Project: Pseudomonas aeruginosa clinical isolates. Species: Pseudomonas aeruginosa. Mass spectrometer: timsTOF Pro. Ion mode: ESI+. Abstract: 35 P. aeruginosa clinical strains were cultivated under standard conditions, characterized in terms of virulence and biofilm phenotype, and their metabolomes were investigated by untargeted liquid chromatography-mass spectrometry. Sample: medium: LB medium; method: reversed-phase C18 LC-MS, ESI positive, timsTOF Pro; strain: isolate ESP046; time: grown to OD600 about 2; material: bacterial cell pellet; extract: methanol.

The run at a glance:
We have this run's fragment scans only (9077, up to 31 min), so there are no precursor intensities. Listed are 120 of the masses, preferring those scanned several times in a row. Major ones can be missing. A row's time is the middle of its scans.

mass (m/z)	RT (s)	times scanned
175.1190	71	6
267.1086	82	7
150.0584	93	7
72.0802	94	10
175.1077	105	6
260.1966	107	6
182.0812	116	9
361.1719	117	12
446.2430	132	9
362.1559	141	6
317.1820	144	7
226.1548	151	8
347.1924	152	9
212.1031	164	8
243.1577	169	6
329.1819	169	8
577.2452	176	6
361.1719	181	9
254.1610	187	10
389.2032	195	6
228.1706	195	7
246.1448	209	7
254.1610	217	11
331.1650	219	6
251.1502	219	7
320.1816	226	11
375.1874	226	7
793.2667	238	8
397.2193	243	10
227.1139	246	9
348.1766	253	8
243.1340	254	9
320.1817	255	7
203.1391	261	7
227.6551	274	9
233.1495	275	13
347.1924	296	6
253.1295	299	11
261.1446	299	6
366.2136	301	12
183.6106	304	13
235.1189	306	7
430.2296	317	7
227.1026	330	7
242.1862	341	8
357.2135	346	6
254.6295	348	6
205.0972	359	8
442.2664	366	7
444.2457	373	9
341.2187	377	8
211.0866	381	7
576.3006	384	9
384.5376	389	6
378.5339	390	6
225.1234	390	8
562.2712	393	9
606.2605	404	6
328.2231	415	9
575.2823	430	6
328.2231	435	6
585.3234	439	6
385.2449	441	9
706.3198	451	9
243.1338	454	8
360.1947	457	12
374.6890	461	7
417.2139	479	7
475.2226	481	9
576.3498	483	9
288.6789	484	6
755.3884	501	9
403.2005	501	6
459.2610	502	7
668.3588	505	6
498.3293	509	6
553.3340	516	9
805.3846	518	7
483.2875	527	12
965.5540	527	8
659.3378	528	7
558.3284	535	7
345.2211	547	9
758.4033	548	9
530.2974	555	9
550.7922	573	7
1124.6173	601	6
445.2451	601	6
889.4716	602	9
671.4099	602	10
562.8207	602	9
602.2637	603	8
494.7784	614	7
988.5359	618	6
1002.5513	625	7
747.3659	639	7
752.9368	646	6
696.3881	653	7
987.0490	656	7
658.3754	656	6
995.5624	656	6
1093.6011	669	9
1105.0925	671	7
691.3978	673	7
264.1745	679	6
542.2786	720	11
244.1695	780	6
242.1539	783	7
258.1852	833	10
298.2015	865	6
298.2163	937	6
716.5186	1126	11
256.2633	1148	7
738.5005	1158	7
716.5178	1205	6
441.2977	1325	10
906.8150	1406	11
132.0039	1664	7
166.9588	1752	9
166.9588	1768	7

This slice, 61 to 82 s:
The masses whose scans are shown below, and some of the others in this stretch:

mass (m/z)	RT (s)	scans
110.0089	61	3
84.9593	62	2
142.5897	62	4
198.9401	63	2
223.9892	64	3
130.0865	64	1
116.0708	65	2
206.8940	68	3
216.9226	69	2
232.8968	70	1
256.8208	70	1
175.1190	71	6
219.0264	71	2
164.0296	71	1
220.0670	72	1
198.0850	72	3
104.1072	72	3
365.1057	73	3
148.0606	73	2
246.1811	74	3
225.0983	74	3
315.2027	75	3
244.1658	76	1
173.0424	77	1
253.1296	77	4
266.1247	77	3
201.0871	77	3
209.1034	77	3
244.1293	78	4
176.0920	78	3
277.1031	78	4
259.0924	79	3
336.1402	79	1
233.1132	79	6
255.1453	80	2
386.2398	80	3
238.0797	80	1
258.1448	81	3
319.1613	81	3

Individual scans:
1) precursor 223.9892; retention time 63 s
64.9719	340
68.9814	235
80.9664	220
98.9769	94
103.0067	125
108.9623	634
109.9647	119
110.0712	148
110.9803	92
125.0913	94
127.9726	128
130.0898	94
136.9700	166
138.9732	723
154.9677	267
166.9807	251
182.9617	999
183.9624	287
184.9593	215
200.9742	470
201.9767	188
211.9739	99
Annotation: Likely inorganic or metal-containing ion. (p = 0.65)

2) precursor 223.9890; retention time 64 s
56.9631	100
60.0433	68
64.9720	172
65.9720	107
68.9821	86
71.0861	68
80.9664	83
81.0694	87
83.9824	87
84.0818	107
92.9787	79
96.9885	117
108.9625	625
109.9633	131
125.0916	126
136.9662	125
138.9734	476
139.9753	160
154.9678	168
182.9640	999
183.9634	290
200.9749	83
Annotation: Likely inorganic or metal-containing ion. (p = 0.65)

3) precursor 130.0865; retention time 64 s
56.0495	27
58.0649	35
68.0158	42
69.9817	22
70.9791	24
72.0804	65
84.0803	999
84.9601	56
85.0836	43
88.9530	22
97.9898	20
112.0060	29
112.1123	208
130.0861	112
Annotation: C6H12NO2+; most likely C6H11NO2 as [M+H]+. No structure assigned. (p = 0.92). Likely class: Carboxylic acids and derivatives. A better scan would help confirm this.
Chance of each structure for C6H11NO2 [M+H]+: Pipecolic acid, O=C(O)C1CCCCN1, p=25% | none of these, p=75%
Peak assignments: 72.0804 C4H10N+ (loss of C2H2O2) | 84.0803 C5H10N+ (loss of CH2O2) | 130.0861 C6H12NO2+ (precursor)

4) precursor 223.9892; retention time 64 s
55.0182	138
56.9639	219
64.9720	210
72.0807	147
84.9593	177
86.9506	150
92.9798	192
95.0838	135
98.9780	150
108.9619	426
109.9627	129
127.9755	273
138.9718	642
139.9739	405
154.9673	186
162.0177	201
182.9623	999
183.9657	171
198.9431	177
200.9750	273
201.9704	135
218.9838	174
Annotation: Likely inorganic or metal-containing ion. (p = 0.65)

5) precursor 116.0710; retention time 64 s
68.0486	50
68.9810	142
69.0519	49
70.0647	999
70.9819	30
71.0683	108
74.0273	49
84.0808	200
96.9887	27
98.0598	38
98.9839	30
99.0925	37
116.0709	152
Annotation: Likely Proline, O=C(O)C1CCCN1 or a close isomer (C5H9NO2, [M+H]+). (p = 0.78). Likely class: Carboxylic acids and derivatives.
Chance of each structure for C5H9NO2 [M+H]+: Proline, O=C(O)C1CCCN1, p=45% | none of these, p=55%
Peak assignments: 68.0486 C4H6N+ (loss of CH4O2) | 70.0647 C4H8N+ (loss of CH2O2) | 116.0709 C5H10NO2+ (precursor)

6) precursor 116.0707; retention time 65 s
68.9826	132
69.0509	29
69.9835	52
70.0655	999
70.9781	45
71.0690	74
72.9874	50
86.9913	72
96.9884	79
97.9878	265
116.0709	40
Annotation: [M+H]+ of C5H9NO2; best candidate, uncertain: Proline, O=C(O)C1CCCN1. (p = 0.61). Likely class: Carboxylic acids and derivatives.
Chance of each structure for C5H9NO2 [M+H]+: Proline, O=C(O)C1CCCN1, p=61% | 2-amino-3-methylbut-3-enoic acid, C=C(C)C(N)C(=O)O, p=5% | Allylglycine, C=CCC(N)C(=O)O, p=4% | none of these, p=30%
Peak assignments: 70.0655 C4H8N+ (loss of CH2O2) | 116.0709 C5H10NO2+ (precursor)

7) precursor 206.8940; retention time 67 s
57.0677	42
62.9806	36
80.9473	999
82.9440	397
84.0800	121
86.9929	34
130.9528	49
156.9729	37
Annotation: Likely inorganic or metal-containing ion. (p = 0.80)

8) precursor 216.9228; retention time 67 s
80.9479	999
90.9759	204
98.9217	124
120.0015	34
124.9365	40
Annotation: Probably not a sample metabolite as such: salt cluster ion, C2O2ClF3Na3+. (p = 0.97)

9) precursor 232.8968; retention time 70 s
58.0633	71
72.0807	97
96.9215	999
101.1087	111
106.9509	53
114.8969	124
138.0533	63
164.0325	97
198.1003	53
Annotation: Likely inorganic or metal-containing ion. (p = 0.80)

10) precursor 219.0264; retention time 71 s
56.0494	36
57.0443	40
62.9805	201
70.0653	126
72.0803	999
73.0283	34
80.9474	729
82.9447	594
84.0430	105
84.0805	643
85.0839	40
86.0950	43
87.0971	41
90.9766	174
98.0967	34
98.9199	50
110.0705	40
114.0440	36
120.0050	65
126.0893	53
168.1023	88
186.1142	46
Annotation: Low-mass fragments fit 70.0653 C4H8N+.

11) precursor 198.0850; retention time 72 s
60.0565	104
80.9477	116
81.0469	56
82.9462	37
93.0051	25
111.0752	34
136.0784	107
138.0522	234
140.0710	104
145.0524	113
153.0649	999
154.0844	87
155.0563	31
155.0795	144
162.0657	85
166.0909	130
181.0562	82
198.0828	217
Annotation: The ion is C6H13N3NaO3+. A better scan would help confirm this.

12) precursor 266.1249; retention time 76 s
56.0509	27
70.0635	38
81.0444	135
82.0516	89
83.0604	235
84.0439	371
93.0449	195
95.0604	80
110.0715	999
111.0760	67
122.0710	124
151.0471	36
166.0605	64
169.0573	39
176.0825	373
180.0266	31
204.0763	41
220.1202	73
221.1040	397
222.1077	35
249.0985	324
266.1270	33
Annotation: C11H16N5O3+; most likely C11H15N5O3 as [M+H]+. No structure assigned. (p = 0.85). Likely class: Carboxylic acids and derivatives.
Chance of each structure: NC(=O)CCC1NC(=O)C(Cc2cnc[nH]2)NC1=O as [M+H]+ (in silico), p=16% | NC(=O)C(Cc1cnc[nH]1)NC(=O)C1CCC(=O)N1 as [M+H]+, p=6% | glutaminylhistidine, NC(=O)CCC(N)C(=O)NC(Cc1cnc[nH]1)C(=O)O as [M+H-H2O]+, p=3% | none of these, p=75%
Peak assignments: 81.0444 C4H5N2+ (loss of C7H11N3O3) | 83.0604 C4H7N2+ (loss of C7H9N3O3) | 84.0439 C4H6NO+ (loss of C7H10N4O2) | 93.0449 C5H5N2+ (loss of C6H11N3O3) | 95.0604 C5H7N2+ (loss of C6H9N3O3) | 110.0715 C5H8N3+ (loss of C6H8N2O3) | 122.0710 C6H8N3+ (loss of C5H8N2O3) | 166.0605 C7H8N3O2+ (loss of C4H8N2O) | 176.0825 C9H10N3O+ (loss of C2H6N2O2) | 204.0763 C10H10N3O2+ (loss of CH6N2O) | 220.1202 C10H14N5O+ (loss of CH2O2) | 221.1040 C10H13N4O2+ (loss of CH3NO) | 249.0985 C11H13N4O3+ (loss of NH3) | 266.1270 C11H16N5O3+ (precursor)

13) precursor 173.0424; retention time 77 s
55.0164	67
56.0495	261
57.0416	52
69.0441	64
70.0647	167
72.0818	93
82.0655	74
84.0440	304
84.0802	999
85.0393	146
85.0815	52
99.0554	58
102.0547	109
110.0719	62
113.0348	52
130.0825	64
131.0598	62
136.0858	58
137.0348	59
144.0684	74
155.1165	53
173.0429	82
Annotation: Low-mass fragments fit 113.0348 C4H5N2O2+, 99.0554 C4H7N2O+, 69.0441 C3H5N2+.

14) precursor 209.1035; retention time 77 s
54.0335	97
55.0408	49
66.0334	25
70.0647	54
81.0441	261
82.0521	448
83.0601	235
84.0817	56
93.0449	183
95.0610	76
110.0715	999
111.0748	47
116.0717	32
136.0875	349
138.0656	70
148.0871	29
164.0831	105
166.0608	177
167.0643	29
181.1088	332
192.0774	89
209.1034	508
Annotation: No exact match. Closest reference: Cyclo(his-pro), O=C1NC(Cc2cnc[nH]2)C(=O)N2CCCC12 ([M+H]+ 235.1190), shifted by -26.0157 (-C2H2). Formula C9H12N4O2, [M+H]+. Suggests C2H2 fewer. The formula is firmer than the structure.
Peak assignments: 54.0335 C3H4N+ (loss of C6H9N3O2) | 70.0647 C4H8N+ (loss of C5H5N3O2) | 81.0441 C4H5N2+ (loss of C5H8N2O2) | 83.0601 C4H7N2+ (loss of C5H6N2O2) | 93.0449 C5H5N2+ (loss of C4H8N2O2) | 95.0610 C5H7N2+ (loss of C4H6N2O2) | 110.0715 C5H8N3+ (loss of C4H5NO2) | 136.0875 C7H10N3+ (loss of C2H3NO2) | 138.0656 C6H8N3O+ (loss of C3H5NO) | 166.0608 C7H8N3O2+ (loss of C2H5N) | 181.1088 C8H13N4O+ (loss of CO) | 209.1034 C9H13N4O2+ (precursor)

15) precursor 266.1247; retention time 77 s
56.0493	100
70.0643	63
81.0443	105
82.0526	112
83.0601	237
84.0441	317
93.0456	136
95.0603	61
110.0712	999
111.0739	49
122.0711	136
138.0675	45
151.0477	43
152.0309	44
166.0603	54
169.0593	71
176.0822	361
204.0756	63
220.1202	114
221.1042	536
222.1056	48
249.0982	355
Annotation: C11H16N5O3+; most likely C11H15N5O3 as [M+H]+. No structure assigned. (p = 0.85). Likely class: Carboxylic acids and derivatives.
Chance of each structure: NC(=O)CCC1NC(=O)C(Cc2cnc[nH]2)NC1=O as [M+H]+ (in silico), p=16% | NC(=O)C(Cc1cnc[nH]1)NC(=O)C1CCC(=O)N1 as [M+H]+, p=6% | glutaminylhistidine, NC(=O)CCC(N)C(=O)NC(Cc1cnc[nH]1)C(=O)O as [M+H-H2O]+, p=3% | none of these, p=75%
Peak assignments: 56.0493 C3H6N+ | 70.0643 C4H8N+ (loss of C7H8N4O3) | 81.0443 C4H5N2+ (loss of C7H11N3O3) | 83.0601 C4H7N2+ (loss of C7H9N3O3) | 84.0441 C4H6NO+ (loss of C7H10N4O2) | 93.0456 C5H5N2+ (loss of C6H11N3O3) | 95.0603 C5H7N2+ (loss of C6H9N3O3) | 110.0712 C5H8N3+ (loss of C6H8N2O3) | 122.0711 C6H8N3+ (loss of C5H8N2O3) | 166.0603 C7H8N3O2+ (loss of C4H8N2O) | 176.0822 C9H10N3O+ (loss of C2H6N2O2) | 220.1202 C10H14N5O+ (loss of CH2O2) | 221.1042 C10H13N4O2+ (loss of CH3NO) | 249.0982 C11H13N4O3+ (loss of NH3)

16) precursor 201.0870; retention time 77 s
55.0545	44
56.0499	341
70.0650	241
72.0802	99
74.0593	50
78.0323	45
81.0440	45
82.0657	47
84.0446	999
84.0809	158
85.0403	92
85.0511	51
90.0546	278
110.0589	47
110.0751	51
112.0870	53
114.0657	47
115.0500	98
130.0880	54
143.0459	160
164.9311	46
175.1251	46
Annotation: The ion is C8H13N2O4+. (p = 1.00). Likely class: Carboxylic acids and derivatives.
Peak assignments: 55.0545 C4H7+ (loss of C4H6N2O4) | 56.0499 C3H6N+ (loss of C5H7NO4) | 70.0650 C4H8N+ (loss of C4H5NO4) | 72.0802 C4H10N+ (loss of C4H3NO4) | 74.0593 C3H8NO+ (loss of C5H5NO3) | 81.0440 C4H5N2+ (loss of C4H8O4) | 82.0657 C5H8N+ (loss of C3H5NO4) | 84.0446 C4H6NO+ (loss of C4H7NO3) | 84.0809 C5H10N+ (loss of C3H3NO4) | 85.0403 C3H5N2O+ (loss of C5H8O3) | 90.0546 C3H8NO2+ (loss of C5H5NO2) | 115.0500 C4H7N2O2+ (loss of C4H6O2) | 143.0459 C5H7N2O3+ (loss of C3H6O)

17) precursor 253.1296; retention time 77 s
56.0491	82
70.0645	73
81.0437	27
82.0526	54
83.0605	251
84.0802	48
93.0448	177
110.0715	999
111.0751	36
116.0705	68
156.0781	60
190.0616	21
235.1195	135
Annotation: The ion is C11H17N4O3+. (p = 1.00). Likely class: Carboxylic acids and derivatives.
Peak assignments: 56.0491 C3H6N+ (loss of C8H11N3O3) | 70.0645 C4H8N+ (loss of C7H9N3O3) | 83.0605 C4H7N2+ (loss of C7H10N2O3) | 84.0802 C5H10N+ (loss of C6H7N3O3) | 93.0448 C5H5N2+ (loss of C6H12N2O3) | 110.0715 C5H8N3+ (loss of C6H9NO3) | 116.0705 C5H10NO2+ (loss of C6H7N3O) | 235.1195 C11H15N4O2+ (loss of H2O)

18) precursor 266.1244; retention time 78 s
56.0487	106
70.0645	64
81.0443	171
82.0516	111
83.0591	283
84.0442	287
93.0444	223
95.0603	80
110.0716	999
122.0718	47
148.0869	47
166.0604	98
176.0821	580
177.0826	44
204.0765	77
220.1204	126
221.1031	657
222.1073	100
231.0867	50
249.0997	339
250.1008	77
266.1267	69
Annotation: C11H16N5O3+; most likely C11H15N5O3 as [M+H]+. No structure assigned. (p = 0.85). Likely class: Carboxylic acids and derivatives.
Chance of each structure: NC(=O)CCC1NC(=O)C(Cc2cnc[nH]2)NC1=O as [M+H]+ (in silico), p=16% | NC(=O)C(Cc1cnc[nH]1)NC(=O)C1CCC(=O)N1 as [M+H]+, p=6% | glutaminylhistidine, NC(=O)CCC(N)C(=O)NC(Cc1cnc[nH]1)C(=O)O as [M+H-H2O]+, p=3% | none of these, p=75%
Peak assignments: 56.0487 C3H6N+ | 70.0645 C4H8N+ (loss of C7H8N4O3) | 81.0443 C4H5N2+ (loss of C7H11N3O3) | 84.0442 C4H6NO+ (loss of C7H10N4O2) | 93.0444 C5H5N2+ (loss of C6H11N3O3) | 95.0603 C5H7N2+ (loss of C6H9N3O3) | 110.0716 C5H8N3+ (loss of C6H8N2O3) | 122.0718 C6H8N3+ (loss of C5H8N2O3) | 148.0869 C8H10N3+ (loss of C3H6N2O3) | 166.0604 C7H8N3O2+ (loss of C4H8N2O) | 176.0821 C9H10N3O+ (loss of C2H6N2O2) | 204.0765 C10H10N3O2+ (loss of CH6N2O) | 220.1204 C10H14N5O+ (loss of CH2O2) | 221.1031 C10H13N4O2+ (loss of CH3NO) | 266.1267 C11H16N5O3+ (precursor)

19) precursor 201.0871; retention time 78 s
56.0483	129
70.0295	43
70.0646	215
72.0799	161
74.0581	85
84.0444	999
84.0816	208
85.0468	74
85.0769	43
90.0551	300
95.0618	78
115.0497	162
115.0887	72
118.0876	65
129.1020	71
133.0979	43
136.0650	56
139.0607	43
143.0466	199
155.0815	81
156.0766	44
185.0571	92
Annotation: The ion is C8H13N2O4+. (p = 1.00). Likely class: Carboxylic acids and derivatives.
Peak assignments: 70.0295 C3H4NO+ (loss of C5H9NO3) | 70.0646 C4H8N+ (loss of C4H5NO4) | 72.0799 C4H10N+ (loss of C4H3NO4) | 84.0444 C4H6NO+ (loss of C4H7NO3) | 84.0816 C5H10N+ (loss of C3H3NO4) | 85.0769 C4H9N2+ (loss of C4H4O4) | 90.0551 C3H8NO2+ (loss of C5H5NO2) | 115.0497 C4H7N2O2+ (loss of C4H6O2) | 129.1020 C6H13N2O+ (loss of C2O3) | 155.0815 C7H11N2O2+ (loss of CH2O2)

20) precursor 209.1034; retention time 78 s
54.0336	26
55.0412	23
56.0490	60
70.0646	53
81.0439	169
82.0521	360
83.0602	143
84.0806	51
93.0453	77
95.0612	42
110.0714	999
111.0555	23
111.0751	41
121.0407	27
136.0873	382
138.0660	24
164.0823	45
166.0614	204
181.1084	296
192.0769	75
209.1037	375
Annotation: The ion is C9H13N4O2+. (p = 1.00). Likely class: Carboxylic acids and derivatives.
Peak assignments: 56.0490 C3H6N+ (loss of C6H7N3O2) | 70.0646 C4H8N+ (loss of C5H5N3O2) | 81.0439 C4H5N2+ (loss of C5H8N2O2) | 83.0602 C4H7N2+ (loss of C5H6N2O2) | 84.0806 C5H10N+ (loss of C4H3N3O2) | 93.0453 C5H5N2+ (loss of C4H8N2O2) | 95.0612 C5H7N2+ (loss of C4H6N2O2) | 110.0714 C5H8N3+ (loss of C4H5NO2) | 136.0873 C7H10N3+ (loss of C2H3NO2) | 164.0823 C8H10N3O+ (loss of CH3NO) | 166.0614 C7H8N3O2+ (loss of C2H5N) | 181.1084 C8H13N4O+ (loss of CO) | 192.0769 C9H10N3O2+ (loss of NH3) | 209.1037 C9H13N4O2+ (precursor)

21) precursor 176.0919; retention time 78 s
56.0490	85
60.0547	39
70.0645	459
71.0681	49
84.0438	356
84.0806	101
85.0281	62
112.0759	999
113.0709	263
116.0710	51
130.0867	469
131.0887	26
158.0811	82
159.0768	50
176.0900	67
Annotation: [M+H]+ of C7H13NO4; best candidate, uncertain: 2-(ethylamino)pentanedioic acid, CCNC(CCC(=O)O)C(=O)O. (p = 0.53). Likely class: Carboxylic acids and derivatives.
Chance of each structure for C7H13NO4 [M+H]+: 2-(ethylamino)pentanedioic acid, CCNC(CCC(=O)O)C(=O)O, p=53% | none of these, p=47%
Peak assignments: 56.0490 C3H6N+ (loss of C4H8O4) | 70.0645 C4H8N+ (loss of C3H6O4) | 84.0438 C4H6NO+ (loss of C3H8O3) | 84.0806 C5H10N+ (loss of C2H4O4) | 85.0281 C4H5O2+ (loss of C3H9NO2) | 112.0759 C6H10NO+ (loss of CH2O2 + H2O) | 116.0710 C5H10NO2+ (loss of C2H4O2) | 130.0867 C6H12NO2+ (loss of CH2O2) | 158.0811 C7H12NO3+ (loss of H2O) | 176.0900 C7H14NO4+ (precursor)

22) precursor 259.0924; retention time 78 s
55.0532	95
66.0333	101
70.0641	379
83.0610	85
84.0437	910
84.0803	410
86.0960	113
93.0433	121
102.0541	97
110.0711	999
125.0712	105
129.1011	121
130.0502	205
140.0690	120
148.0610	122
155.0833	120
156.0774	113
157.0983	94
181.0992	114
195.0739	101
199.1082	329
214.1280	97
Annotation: The ion is C10H15N2O6+. A better scan would help confirm this. (p = 0.92).
Peak assignments: 66.0333 C4H4N+ (loss of C6H11NO6) | 83.0610 C4H7N2+ (loss of C6H8O6) | 84.0437 C4H6NO+ (loss of C6H9NO5) | 84.0803 C5H10N+ (loss of C5H5NO6) | 86.0960 C5H12N+ (loss of C5H3NO6) | 102.0541 C4H8NO2+ (loss of C6H7NO4) | 125.0712 C6H9N2O+ (loss of C4H6O5) | 130.0502 C5H8NO3+ (loss of C5H7NO3) | 148.0610 C5H10NO4+ (loss of C5H5NO2) | 157.0983 C7H13N2O2+ (loss of C3H2O4)

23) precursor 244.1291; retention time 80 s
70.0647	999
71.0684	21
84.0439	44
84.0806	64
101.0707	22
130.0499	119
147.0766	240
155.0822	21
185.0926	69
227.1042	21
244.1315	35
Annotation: Likely Pro-Gln, NC(=O)CCC(NC(=O)C1CCCN1)C(=O)O or a close isomer (C10H17N3O4, [M+H]+). (p = 0.82). Likely class: Carboxylic acids and derivatives.
Peak assignments: 70.0647 C4H8N+ (loss of C6H10N2O4) | 84.0439 C4H6NO+ (loss of C6H12N2O3) | 84.0806 C5H10N+ (loss of C5H8N2O4) | 130.0499 C5H8NO3+ (loss of C5H10N2O) | 147.0766 C5H11N2O3+ (loss of C5H7NO) | 185.0926 C8H13N2O3+ (loss of C2H5NO) | 244.1315 C10H18N3O4+ (precursor)

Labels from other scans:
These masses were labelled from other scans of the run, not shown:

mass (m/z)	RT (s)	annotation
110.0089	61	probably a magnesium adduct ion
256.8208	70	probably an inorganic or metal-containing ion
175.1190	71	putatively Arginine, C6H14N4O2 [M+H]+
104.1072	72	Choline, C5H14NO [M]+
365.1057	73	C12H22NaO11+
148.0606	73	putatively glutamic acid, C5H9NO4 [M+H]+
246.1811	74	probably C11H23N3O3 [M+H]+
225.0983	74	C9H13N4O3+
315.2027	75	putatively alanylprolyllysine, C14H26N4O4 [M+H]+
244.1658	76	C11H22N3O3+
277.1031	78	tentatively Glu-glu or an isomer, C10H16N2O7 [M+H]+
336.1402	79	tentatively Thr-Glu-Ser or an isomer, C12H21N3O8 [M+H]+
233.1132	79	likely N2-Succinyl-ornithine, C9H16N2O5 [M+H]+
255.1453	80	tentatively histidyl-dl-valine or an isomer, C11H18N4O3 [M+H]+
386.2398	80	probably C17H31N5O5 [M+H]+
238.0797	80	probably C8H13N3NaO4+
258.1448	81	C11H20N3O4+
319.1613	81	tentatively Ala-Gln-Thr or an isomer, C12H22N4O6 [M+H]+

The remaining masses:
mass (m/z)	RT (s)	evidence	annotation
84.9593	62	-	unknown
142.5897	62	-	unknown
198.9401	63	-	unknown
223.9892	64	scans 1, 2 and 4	probably an inorganic or metal-containing ion
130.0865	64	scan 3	probably C6H11NO2 [M+H]+
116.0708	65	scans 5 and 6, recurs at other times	likely Proline or an isomer, C5H9NO2 [M+H]+ (perhaps background, or a peak's tail)
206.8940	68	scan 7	probably an inorganic or metal-containing ion
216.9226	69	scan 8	probably a salt cluster ion
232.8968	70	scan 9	probably an inorganic or metal-containing ion
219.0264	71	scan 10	unknown
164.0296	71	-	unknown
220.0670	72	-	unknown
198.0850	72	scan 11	probably C6H13N3NaO3+
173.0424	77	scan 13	unknown
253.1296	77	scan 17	C11H17N4O3+
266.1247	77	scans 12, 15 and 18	probably C11H15N5O3 [M+H]+
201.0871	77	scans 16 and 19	C8H13N2O4+
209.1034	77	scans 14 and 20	probably C9H12N4O2 [M+H]+
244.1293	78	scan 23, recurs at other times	likely Pro-Gln or an isomer, C10H17N3O4 [M+H]+ (perhaps background, or a peak's tail)
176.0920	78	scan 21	tentatively 2-(ethylamino)pentanedioic acid, C7H13NO4 [M+H]+
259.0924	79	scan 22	probably C10H15N2O6+